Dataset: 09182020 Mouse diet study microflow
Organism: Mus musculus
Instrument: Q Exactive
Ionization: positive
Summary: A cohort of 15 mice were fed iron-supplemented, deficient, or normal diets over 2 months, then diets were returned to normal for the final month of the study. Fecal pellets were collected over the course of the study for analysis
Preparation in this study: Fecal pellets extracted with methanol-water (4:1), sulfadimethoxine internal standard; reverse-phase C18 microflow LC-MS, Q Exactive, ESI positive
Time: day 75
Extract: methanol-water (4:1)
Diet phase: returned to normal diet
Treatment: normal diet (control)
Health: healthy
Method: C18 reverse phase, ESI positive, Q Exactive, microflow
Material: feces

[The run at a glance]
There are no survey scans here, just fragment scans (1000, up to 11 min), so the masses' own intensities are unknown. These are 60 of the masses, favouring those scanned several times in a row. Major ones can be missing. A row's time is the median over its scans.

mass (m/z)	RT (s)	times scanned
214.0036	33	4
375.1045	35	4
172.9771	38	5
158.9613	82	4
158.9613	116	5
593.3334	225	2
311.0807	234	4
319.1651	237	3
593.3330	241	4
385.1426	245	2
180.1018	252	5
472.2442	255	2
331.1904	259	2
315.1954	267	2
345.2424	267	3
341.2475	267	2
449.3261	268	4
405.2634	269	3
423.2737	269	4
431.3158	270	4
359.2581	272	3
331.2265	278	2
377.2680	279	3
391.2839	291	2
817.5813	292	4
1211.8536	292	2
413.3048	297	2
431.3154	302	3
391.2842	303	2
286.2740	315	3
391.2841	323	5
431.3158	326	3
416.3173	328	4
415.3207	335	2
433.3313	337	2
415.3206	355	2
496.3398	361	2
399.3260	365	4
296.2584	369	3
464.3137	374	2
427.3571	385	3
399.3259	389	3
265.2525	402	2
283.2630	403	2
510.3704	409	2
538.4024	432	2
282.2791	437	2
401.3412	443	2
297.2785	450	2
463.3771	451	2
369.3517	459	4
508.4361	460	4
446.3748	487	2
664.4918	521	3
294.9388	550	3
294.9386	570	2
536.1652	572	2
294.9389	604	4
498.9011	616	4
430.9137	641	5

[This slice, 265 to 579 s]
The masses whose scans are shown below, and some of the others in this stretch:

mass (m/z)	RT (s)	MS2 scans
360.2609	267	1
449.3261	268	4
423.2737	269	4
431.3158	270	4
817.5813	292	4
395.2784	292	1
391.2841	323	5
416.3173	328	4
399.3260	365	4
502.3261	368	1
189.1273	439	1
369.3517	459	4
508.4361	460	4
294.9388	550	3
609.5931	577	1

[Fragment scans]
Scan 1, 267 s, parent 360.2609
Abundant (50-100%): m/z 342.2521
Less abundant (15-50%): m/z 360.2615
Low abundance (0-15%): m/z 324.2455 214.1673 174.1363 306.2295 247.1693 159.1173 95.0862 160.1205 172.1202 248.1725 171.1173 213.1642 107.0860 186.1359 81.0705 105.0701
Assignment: Composition C23H35O3+; not identified further. The selected precursor is its M+1 isotope peak.

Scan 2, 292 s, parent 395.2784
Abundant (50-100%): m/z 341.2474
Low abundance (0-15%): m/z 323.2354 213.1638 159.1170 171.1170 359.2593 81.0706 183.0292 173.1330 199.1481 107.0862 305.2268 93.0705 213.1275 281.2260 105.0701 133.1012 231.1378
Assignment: Tentatively Norcholic acid, CC(CC(=O)O)C1CCC2C3C(O)CC4CC(O)CCC4(C)C3CC(O)C12C or a related isomer (C23H38O5, [M+H]+). Confidence 0.67. Likely class: Steroids and steroid derivatives.
Assigned peaks: m/z 81.0706 C6H9+; m/z 93.0705 C7H9+; m/z 105.0701 C8H9+; m/z 107.0862 C8H11+; m/z 133.1012 C10H13+; m/z 159.1170 C12H15+; m/z 171.1170 C13H15+; m/z 173.1330 C13H17+; m/z 183.0292 C8H7O5+; m/z 199.1481 C15H19+; m/z 213.1275 C15H17O+; m/z 213.1638 C16H21+; m/z 281.2260 C21H29+; m/z 305.2268 C23H29+; m/z 341.2474 C23H33O2+ (3 H2O lost); m/z 359.2593 C23H35O3+ (2 H2O lost)
Chance of each structure for C23H38O5 [M+H]+: Norcholic acid, CC(CC(=O)O)C1CCC2C3C(O)CC4CC(O)CCC4(C)C3CC(O)C12C: 44%; Noravicholic acid, CC(CC(=O)O)C1C(O)CC2C3C(O)CC4CC(O)CCC4(C)C3CCC21C: 6%; Norhyocholic acid, CC(CC(=O)O)C1CCC2C3C(O)C(O)C4CC(O)CCC4(C)C3CCC12C: 6%; something else: 44%

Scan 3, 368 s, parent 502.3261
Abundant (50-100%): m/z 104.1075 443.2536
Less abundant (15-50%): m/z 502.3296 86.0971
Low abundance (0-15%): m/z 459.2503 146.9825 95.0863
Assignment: Likely formula C24H50NO6P ([M+Na]+, ion C24H50NNaO6P+). Confidence 1.00. Likely class: Glycerophospholipids.
Assigned peaks: m/z 86.0971 C5H12N+; m/z 104.1075 C5H14NO+; m/z 146.9825 C2H5NaO4P+; m/z 443.2536 C21H41NaO6P+ (C3H9N lost); m/z 502.3296 precursor

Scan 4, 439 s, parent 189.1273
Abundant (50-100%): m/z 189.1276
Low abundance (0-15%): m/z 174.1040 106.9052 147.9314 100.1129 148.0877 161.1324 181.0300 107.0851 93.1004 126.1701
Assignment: Tentative composition C13H17O+. This scan alone may not settle the call.

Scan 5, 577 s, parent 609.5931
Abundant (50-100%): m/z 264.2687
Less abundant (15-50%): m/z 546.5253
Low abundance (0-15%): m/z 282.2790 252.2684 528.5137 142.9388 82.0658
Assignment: A weak lead: Cer 38:2;O2, C38H73NO3, [M+NH4]+. Confidence 0.54.
Assigned peaks: m/z 252.2684 C17H34N+; m/z 264.2687 C18H34N+; m/z 282.2790 C18H36NO+; m/z 528.5137 C36H66NO+; m/z 546.5253 C36H68NO2+

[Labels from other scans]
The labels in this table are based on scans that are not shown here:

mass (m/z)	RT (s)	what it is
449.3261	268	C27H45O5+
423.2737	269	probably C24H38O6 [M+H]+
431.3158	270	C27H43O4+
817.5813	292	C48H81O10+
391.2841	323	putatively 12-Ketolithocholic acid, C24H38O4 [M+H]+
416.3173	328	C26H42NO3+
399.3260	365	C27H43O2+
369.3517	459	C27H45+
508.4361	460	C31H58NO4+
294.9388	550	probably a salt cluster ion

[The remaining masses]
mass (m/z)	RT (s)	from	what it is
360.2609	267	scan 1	perhaps an isotope peak of C23H35O3+
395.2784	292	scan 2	tentatively Norcholic acid or an isomer, C23H38O5 [M+H]+
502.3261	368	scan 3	probably C24H50NO6P [M+Na]+
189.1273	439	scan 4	tentatively C13H17O+
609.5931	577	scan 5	tentatively Cer 38:2;O2, C38H73NO3 [M+NH4]+